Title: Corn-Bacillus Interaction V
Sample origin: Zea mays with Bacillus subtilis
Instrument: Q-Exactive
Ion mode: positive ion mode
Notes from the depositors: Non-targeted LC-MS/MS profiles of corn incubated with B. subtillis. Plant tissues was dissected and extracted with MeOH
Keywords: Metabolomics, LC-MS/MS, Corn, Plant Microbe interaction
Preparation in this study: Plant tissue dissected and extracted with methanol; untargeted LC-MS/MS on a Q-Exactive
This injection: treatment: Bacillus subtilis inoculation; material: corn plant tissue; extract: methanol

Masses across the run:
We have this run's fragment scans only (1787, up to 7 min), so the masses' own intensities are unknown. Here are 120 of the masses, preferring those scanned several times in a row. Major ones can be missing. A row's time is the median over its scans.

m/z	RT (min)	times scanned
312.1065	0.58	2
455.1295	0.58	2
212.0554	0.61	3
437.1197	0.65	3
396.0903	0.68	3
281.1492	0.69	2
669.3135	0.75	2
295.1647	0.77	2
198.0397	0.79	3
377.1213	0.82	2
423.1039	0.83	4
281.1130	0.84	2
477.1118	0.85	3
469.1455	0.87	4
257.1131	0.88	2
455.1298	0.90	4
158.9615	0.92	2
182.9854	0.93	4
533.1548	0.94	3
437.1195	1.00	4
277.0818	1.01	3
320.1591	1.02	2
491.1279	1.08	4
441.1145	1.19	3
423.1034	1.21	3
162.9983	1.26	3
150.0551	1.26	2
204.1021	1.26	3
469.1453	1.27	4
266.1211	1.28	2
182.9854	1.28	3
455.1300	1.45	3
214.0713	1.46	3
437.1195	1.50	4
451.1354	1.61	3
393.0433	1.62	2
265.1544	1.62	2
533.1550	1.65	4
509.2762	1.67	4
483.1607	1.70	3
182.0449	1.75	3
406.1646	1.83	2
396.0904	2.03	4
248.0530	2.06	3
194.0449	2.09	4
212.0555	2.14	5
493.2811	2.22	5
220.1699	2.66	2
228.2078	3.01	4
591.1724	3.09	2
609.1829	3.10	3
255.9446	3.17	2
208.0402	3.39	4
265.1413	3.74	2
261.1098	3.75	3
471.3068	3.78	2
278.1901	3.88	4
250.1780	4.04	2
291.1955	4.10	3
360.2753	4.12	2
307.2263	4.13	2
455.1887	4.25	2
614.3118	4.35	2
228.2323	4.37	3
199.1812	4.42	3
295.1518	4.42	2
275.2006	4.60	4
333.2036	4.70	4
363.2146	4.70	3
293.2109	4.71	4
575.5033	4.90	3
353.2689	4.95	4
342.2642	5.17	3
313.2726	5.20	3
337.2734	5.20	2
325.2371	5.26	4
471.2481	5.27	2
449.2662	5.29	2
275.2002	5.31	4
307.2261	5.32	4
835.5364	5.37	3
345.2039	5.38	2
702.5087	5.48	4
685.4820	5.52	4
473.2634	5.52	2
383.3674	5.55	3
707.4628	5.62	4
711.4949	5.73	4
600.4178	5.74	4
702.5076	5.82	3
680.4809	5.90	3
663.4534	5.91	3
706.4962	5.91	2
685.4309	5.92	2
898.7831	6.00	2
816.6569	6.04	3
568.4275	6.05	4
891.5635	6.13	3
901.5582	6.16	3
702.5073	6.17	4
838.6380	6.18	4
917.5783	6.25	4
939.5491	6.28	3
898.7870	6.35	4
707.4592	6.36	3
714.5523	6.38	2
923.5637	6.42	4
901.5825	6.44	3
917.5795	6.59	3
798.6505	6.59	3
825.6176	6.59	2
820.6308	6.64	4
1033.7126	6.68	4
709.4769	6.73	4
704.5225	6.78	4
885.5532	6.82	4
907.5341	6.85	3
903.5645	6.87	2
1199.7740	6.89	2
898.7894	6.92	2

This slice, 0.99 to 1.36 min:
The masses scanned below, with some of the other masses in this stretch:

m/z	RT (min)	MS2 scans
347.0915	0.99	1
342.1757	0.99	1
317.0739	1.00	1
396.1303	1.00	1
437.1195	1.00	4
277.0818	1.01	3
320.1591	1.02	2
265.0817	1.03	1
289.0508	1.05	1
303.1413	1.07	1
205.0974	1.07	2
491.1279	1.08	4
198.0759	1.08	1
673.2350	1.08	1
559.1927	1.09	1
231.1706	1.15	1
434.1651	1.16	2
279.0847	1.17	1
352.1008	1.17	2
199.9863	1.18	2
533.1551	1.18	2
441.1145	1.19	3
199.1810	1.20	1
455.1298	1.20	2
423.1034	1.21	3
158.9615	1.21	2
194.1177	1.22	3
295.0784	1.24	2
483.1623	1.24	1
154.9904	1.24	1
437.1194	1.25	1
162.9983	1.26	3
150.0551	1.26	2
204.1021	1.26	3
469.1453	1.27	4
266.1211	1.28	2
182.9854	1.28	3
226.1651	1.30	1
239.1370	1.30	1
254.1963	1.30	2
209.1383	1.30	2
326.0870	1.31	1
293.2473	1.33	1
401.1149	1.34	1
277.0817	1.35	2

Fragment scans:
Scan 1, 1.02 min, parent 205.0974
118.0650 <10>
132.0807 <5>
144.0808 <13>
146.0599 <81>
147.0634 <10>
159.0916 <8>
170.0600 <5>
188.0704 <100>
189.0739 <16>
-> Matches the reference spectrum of Tryptophan. Formula C11H12N2O2, ion [M+H]+, structure c12ccccc1[nH]cc2CC(N)C(=O)O. The isomer O=C(O)CNCc1c[nH]c2ccccc12 fits about as well.
Assigned peaks: 118.0650: C8H8N+ (C3H5NO2 lost); 132.0807: C9H10N+ (C2H3NO2 lost); 144.0808: C10H10N+ (CH3NO2 lost); 146.0599: C9H8NO+ (C2H5NO lost); 159.0916: C10H11N2+ (CH2O2 lost); 170.0600: C11H8NO+ (H2O + NH3 lost); 188.0704: C11H10NO2+ (NH3 lost)

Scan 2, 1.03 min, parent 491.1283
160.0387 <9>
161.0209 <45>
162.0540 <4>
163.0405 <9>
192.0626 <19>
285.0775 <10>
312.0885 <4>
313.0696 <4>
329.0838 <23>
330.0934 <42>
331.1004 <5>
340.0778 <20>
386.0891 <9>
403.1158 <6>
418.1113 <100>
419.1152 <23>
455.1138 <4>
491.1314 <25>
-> No confident match or formula.

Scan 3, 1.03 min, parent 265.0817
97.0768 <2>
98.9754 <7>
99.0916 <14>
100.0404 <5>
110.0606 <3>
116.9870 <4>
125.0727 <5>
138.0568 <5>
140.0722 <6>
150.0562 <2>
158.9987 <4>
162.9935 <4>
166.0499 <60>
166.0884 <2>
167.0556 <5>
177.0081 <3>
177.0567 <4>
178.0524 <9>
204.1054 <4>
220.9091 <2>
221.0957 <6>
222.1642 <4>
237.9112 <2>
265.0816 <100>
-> Ion C12H13N2O5+, likely [M+H]+ of C12H12N2O5; structure open. This scan alone may not settle the call.
Assigned peaks: 110.0606: C6H8NO+ (C6H5NO4 lost); 166.0499: C8H8NO3+ (C4H5NO2 lost); 265.0816: C12H13N2O5+ (precursor)

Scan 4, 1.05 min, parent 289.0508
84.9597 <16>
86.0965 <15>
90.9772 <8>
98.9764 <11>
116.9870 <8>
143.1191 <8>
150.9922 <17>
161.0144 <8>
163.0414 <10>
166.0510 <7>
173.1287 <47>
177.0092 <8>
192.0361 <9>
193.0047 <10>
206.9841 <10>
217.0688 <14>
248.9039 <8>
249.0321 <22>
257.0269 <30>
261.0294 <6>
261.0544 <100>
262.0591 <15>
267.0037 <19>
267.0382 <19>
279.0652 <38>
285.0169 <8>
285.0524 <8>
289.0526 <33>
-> Reads as iron adduct ion (FeC12H18O3Na+).

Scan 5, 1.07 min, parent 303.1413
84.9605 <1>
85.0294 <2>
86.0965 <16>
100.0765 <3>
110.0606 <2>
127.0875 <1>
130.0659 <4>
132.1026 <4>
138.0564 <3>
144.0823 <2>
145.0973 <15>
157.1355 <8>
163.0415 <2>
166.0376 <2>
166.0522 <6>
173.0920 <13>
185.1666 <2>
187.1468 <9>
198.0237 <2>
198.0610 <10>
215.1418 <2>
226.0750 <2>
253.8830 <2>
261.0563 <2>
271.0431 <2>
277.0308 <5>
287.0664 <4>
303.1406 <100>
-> By mass alone: 173.0920 C7H13N2O3+, 145.0973 C6H13N2O2+, 100.0765 C5H10NO+, 86.0965 C5H12N+. Often a marker: 86.0965 (leucine or isoleucine immonium); isomers are possible.

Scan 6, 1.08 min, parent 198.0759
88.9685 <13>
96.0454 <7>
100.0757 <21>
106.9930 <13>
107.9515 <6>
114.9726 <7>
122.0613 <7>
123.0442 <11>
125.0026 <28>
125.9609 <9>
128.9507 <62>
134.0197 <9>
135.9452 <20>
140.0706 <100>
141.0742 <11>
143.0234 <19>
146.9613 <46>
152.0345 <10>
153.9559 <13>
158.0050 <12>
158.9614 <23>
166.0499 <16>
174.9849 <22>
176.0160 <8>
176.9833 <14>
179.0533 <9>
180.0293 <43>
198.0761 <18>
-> Tentative composition C9H12NO4+. This scan alone may not settle the call. Some main peaks are unassigned, so the spectrum may be mixed.

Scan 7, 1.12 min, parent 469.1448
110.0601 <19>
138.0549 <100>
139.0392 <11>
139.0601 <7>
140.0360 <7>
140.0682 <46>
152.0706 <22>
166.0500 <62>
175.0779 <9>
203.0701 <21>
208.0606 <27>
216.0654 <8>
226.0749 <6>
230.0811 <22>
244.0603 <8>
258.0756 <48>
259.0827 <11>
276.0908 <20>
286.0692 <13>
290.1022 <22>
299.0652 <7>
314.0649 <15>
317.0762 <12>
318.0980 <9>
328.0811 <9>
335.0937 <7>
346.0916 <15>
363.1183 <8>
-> Tentative formulas, best first: C20H25N2O11+, score 0.56. Top candidate: [M+H]+ of C20H24N2O11. If C20H25N2O11+: fragment formulas: 363.1183 C17H19N2O7+, 346.0916 C17H16NO7+, 328.0811 C17H14NO6+, 318.0980 C16H16NO6+, 317.0762 C15H13N2O6+, 290.1022 C15H16NO5+, 259.0827 C11H15O7+, 258.0756 C14H12NO4+, 244.0603 C13H10NO4+, 230.0811 C13H12NO3+, 216.0654 C12H10NO3+, 208.0606 C10H10NO4+, 203.0701 C12H11O3+, 166.0500 C8H8NO3+, 152.0706 C8H10NO2+, 139.0392 C7H7O3+, 138.0549 C7H8NO2+, 110.0601 C6H8NO+.

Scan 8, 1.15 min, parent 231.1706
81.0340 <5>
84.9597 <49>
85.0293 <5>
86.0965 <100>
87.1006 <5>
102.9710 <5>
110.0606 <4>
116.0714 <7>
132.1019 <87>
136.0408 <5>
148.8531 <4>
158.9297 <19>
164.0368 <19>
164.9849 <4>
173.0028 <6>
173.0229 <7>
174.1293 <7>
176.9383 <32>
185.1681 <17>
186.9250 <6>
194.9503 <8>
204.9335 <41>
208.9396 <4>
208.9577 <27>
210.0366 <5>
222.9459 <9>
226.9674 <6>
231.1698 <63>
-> Ion C11H23N2O3+, likely [M+H]+ of C11H22N2O3; structure open.

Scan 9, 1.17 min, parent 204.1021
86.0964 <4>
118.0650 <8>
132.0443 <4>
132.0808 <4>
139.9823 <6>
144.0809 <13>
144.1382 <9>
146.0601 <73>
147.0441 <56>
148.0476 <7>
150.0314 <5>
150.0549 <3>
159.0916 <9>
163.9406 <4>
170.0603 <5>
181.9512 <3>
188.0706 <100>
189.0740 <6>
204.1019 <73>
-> Tentative composition C12H14NO2+.
Assigned peaks: 118.0650: C8H8N+ (C4H6O2 lost); 144.0809: C10H10N+ (C2H4O2 lost); 146.0601: C9H8NO+ (C3H6O lost); 147.0441: C9H7O2+ (C3H7N lost); 170.0603: C11H8NO+; 188.0706: C11H10NO2+ (CH4 lost); 204.1019: C12H14NO2+ (precursor)
Possible structures (probability): 0.26 N-cyclopropyl-3-(4-hydroxyphenyl)prop-2-enamide, O=C(C=Cc1ccc(O)cc1)NC1CC1 as [M+H]+; 0.10 CC(CO)NC(=O)C=Cc1ccc(O)cc1 as [M+H-H2O]+; 0.08 3-(4-hydroxyphenyl)-N-[(2R)-2-hydroxypropyl]prop-2-enamide, CC(O)CNC(=O)C=Cc1ccc(O)cc1 as [M+H-H2O]+; 0.56 something else

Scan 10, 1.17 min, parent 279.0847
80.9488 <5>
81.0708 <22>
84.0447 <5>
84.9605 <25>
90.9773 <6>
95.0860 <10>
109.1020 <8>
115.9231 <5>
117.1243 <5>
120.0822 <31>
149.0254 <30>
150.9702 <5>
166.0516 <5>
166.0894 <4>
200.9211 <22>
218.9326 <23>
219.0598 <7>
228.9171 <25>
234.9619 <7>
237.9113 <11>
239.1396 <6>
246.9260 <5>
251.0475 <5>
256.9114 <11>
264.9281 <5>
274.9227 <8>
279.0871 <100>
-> By mass alone: 109.1020 C8H13+, 95.0860 C7H11+, 84.0447 C4H6NO+, 81.0708 C6H9+. Often a marker: 84.0447 (glutamate or glutamine fragment); isomers are possible.

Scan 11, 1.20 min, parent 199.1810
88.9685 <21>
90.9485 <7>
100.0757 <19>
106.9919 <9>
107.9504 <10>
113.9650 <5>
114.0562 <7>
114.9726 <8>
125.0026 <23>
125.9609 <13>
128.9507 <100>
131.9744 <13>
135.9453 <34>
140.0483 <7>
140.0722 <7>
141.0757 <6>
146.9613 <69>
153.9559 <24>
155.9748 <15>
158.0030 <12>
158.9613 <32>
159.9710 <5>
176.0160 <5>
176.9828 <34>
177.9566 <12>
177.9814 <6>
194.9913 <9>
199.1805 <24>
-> Tentative composition C11H23N2O+. This spectrum alone may not be enough to confirm it. Some main peaks are unassigned, so the spectrum may be mixed.

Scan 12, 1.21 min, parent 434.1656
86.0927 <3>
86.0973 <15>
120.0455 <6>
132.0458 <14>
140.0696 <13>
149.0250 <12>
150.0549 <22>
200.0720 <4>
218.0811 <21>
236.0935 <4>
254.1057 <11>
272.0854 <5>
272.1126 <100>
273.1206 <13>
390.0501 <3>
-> Ion C18H28NO11+, likely [M+H]+ of C18H27NO11; structure open.
Assigned peaks: 86.0973: C5H12N+; 140.0696: C7H10NO2+; 150.0549: C8H8NO2+; 218.0811: C12H12NO3+; 272.1126: C12H18NO6+ (C6H10O5 lost); 273.1206: C12H19NO6+•
Possible structures for C18H27NO11 [M+H]+ (probability): 0.11 O=C(O)c1ccccc1NCC(O)C(OC1OC(CO)C(O)C(O)C1O)C(O)CO (in silico); 0.06 O=C(O)c1ccccc1NCC(O)C(O)C(O)COC1OC(CO)C(O)C(O)C1O (in silico); 0.03 O=C(O)c1ccccc1NCC(O)C(O)C(CO)OC1OC(CO)C(O)C(O)C1O (in silico); 0.80 something else

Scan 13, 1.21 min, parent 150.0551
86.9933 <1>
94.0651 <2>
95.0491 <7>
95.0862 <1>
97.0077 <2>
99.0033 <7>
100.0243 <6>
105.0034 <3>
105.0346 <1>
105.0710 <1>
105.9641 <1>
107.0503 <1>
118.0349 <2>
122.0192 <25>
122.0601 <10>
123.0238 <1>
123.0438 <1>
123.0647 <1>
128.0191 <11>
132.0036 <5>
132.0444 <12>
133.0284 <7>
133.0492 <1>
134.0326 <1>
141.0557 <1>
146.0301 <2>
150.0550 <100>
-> Ion C8H8NO2+, likely [M+H]+ of C8H7NO2; structure open.

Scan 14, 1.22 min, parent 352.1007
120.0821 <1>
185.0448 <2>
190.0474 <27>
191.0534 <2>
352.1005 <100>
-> Tentative composition C14H19NNaO8+. This ion alone may not settle the call.
Assigned peaks: 185.0448: C8H9O5+ (C6H10NNaO3 lost); 190.0474: C8H9NNaO3+ (C6H10O5 lost); 352.1005: C14H19NNaO8+ (precursor)

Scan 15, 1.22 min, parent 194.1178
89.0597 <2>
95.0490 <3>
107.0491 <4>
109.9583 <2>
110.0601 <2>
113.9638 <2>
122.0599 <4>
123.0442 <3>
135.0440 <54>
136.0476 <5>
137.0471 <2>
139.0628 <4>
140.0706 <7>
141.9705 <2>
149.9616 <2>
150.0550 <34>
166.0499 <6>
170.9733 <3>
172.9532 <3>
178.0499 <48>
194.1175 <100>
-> Ion formula C11H16NO2+; adduct and structure open.
Assigned peaks: 95.0490: C6H7O+ (C5H9NO lost); 107.0491: C7H7O+ (C4H9NO lost); 122.0599: C7H8NO+ (C4H8O lost); 123.0442: C7H7O2+ (C4H9N lost); 135.0440: C8H7O2+ (C3H9N lost); 140.0706: C7H10NO2+ (C4H6 lost); 150.0550: C8H8NO2+ (C3H8 lost); 194.1175: C11H16NO2+ (precursor)

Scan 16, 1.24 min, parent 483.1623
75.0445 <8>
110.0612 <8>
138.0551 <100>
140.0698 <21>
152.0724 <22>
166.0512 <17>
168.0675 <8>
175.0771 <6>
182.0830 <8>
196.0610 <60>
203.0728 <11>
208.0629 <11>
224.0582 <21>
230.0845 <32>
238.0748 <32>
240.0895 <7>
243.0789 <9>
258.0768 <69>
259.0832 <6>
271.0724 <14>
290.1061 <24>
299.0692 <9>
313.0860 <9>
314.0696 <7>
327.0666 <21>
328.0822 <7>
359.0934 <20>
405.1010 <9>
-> Tentative composition C21H27N2O11+.
Assigned peaks: 75.0445: C3H7O2+; 138.0551: C7H8NO2+; 140.0698: C7H10NO2+; 196.0610: C9H10NO4+; 203.0728: C15H9N+•; 208.0629: C13H8N2O+•; 224.0582: C13H8N2O2+•; 230.0845: C16H10N2+•; 238.0748: C14H10N2O2+•; 258.0768: C14H12NO4+; 271.0724: C14H11N2O4+; 290.1061: C18H14N2O2+•; 313.0860: C9H17N2O10+ (C12H10O lost); 327.0666: C9H15N2O11+ (C12H12 lost)

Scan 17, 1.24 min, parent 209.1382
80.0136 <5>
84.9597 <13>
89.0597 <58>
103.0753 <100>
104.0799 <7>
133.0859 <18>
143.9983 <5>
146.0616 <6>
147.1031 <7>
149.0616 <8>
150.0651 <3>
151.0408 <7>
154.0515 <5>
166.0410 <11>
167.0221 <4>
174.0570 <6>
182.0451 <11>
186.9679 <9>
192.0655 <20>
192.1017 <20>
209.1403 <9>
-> [M+H]+ of C9H20O5; best candidate, uncertain: COCCOCCOCCOCCO. Likely class: Organooxygen compounds.
Assigned peaks: 89.0597: C4H9O2+ (C5H12O3 lost); 103.0753: C5H11O2+ (C4H10O3 lost); 133.0859: C6H13O3+ (C3H8O2 lost); 209.1403: C9H21O5+ (precursor)
Possible structures for C9H20O5 [M+H]+ (probability): 0.68 COCCOCCOCCOCCO; 0.32 something else

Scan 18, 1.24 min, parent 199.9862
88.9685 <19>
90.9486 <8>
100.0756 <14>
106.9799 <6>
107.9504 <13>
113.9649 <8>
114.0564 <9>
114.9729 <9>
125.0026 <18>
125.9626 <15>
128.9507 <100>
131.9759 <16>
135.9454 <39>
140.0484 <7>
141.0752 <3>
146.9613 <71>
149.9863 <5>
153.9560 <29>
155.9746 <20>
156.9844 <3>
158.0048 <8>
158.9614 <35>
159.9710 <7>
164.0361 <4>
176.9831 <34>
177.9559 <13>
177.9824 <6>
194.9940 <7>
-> Reads as inorganic or metal-containing ion.

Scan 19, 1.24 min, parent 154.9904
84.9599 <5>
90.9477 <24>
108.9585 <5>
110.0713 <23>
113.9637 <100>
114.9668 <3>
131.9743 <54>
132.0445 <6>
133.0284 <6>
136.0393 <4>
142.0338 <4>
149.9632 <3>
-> Reads as inorganic or metal-containing ion.

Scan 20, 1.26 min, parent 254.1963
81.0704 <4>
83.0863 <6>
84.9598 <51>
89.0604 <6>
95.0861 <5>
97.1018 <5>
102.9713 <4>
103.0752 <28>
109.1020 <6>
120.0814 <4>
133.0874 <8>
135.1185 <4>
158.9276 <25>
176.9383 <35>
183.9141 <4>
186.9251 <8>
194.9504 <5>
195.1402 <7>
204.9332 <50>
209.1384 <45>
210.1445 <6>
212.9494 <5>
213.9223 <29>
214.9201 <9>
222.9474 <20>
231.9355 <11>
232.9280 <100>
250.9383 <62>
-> Tentative composition C11H28NO5+. This scan alone may not settle the call. Some main peaks are unassigned, so the spectrum may be mixed.

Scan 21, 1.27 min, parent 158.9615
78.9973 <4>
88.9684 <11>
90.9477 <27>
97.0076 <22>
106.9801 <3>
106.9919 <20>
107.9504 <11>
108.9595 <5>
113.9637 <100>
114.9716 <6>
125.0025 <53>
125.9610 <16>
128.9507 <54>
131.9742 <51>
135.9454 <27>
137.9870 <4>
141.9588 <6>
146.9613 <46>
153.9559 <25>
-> Reads as salt cluster ion.

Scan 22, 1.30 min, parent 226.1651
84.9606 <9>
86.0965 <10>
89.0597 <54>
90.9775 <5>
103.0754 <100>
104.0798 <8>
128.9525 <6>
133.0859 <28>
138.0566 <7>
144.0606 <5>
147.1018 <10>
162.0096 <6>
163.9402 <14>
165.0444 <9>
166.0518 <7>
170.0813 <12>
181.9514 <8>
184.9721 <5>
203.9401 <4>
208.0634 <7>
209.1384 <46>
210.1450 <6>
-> Elutes with scan 17, and the two masses fit one molecule, C9H20O5, as [M+H]+ there and [M+NH4]+ here. [M+NH4]+ of C9H20O5, probably COCCOCCOCCOCCO.
Assigned peaks: 89.0597: C4H9O2+; 103.0754: C5H11O2+; 133.0859: C6H13O3+; 147.1018: C7H15O3+; 209.1384: C9H21O5+ (NH3 lost)
Possible structures for C9H20O5 [M+NH4]+ (probability): 0.79 COCCOCCOCCOCCO; 0.21 something else

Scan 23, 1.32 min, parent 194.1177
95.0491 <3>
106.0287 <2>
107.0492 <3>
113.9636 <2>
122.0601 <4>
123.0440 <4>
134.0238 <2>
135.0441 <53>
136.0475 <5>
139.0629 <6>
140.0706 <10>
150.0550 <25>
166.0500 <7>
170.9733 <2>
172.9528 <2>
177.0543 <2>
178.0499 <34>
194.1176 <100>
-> Ion formula C11H16NO2+; adduct and structure open.
Assigned peaks: 95.0491: C6H7O+ (C5H9NO lost); 107.0492: C7H7O+ (C4H9NO lost); 122.0601: C7H8NO+ (C4H8O lost); 123.0440: C7H7O2+ (C4H9N lost); 135.0441: C8H7O2+ (C3H9N lost); 139.0629: C7H9NO2+•; 140.0706: C7H10NO2+ (C4H6 lost); 150.0550: C8H8NO2+ (C3H8 lost); 194.1176: C11H16NO2+ (precursor)

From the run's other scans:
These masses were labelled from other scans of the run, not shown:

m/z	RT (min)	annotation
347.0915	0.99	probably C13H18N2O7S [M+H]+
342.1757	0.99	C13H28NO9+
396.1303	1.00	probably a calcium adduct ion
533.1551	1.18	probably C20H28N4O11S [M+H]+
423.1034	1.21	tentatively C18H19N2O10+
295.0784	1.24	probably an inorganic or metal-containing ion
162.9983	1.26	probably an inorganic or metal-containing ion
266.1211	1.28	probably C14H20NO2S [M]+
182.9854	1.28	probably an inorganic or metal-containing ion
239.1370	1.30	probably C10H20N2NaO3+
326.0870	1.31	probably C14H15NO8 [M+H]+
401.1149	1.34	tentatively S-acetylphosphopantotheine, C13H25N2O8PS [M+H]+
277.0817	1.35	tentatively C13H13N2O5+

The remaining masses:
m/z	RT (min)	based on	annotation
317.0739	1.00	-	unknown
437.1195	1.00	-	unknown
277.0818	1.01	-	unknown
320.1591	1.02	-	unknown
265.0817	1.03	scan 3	probably C12H12N2O5 [M+H]+
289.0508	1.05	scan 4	probably an iron adduct ion
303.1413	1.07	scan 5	unknown
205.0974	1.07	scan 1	putatively Tryptophan or an isomer, C11H12N2O2 [M+H]+
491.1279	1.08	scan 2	unknown
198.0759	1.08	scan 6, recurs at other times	tentatively C9H12NO4+ (the spectrum may be mixed) (perhaps background, or a peak's tail)
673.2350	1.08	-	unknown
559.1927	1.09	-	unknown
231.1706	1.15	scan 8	probably C11H22N2O3 [M+H]+
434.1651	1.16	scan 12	probably C18H27NO11 [M+H]+
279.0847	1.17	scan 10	unknown
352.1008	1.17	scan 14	tentatively C14H19NNaO8+
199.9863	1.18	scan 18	probably an inorganic or metal-containing ion
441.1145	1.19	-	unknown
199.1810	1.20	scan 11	tentatively C11H23N2O+ (the spectrum may be mixed)
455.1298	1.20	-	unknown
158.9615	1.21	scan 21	probably a salt cluster ion
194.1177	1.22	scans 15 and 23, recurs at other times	C11H16NO2+ (perhaps background, or a peak's tail)
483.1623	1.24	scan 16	tentatively C21H27N2O11+
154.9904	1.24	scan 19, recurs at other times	probably an inorganic or metal-containing ion (perhaps background, or a peak's tail)
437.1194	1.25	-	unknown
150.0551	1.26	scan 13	probably C8H7NO2 [M+H]+
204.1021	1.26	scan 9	tentatively C12H14NO2+
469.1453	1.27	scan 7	unknown
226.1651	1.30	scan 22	likely COCCOCCOCCOCCO, C9H20O5 [M+NH4]+, usually a lab contaminant
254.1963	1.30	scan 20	tentatively C11H28NO5+ (the spectrum may be mixed)
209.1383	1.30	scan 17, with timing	probably [M+H]+ of the molecule that gives 226.1651 (likely COCCOCCOCCOCCO), usually a lab contaminant
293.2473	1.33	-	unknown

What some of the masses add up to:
- At 1.30 min, 2 masses probably come from one molecule, likely COCCOCCOCCOCCO (C9H20O5), usually a lab contaminant: 226.1651 [M+NH4]+ and 209.1383 [M+H]+.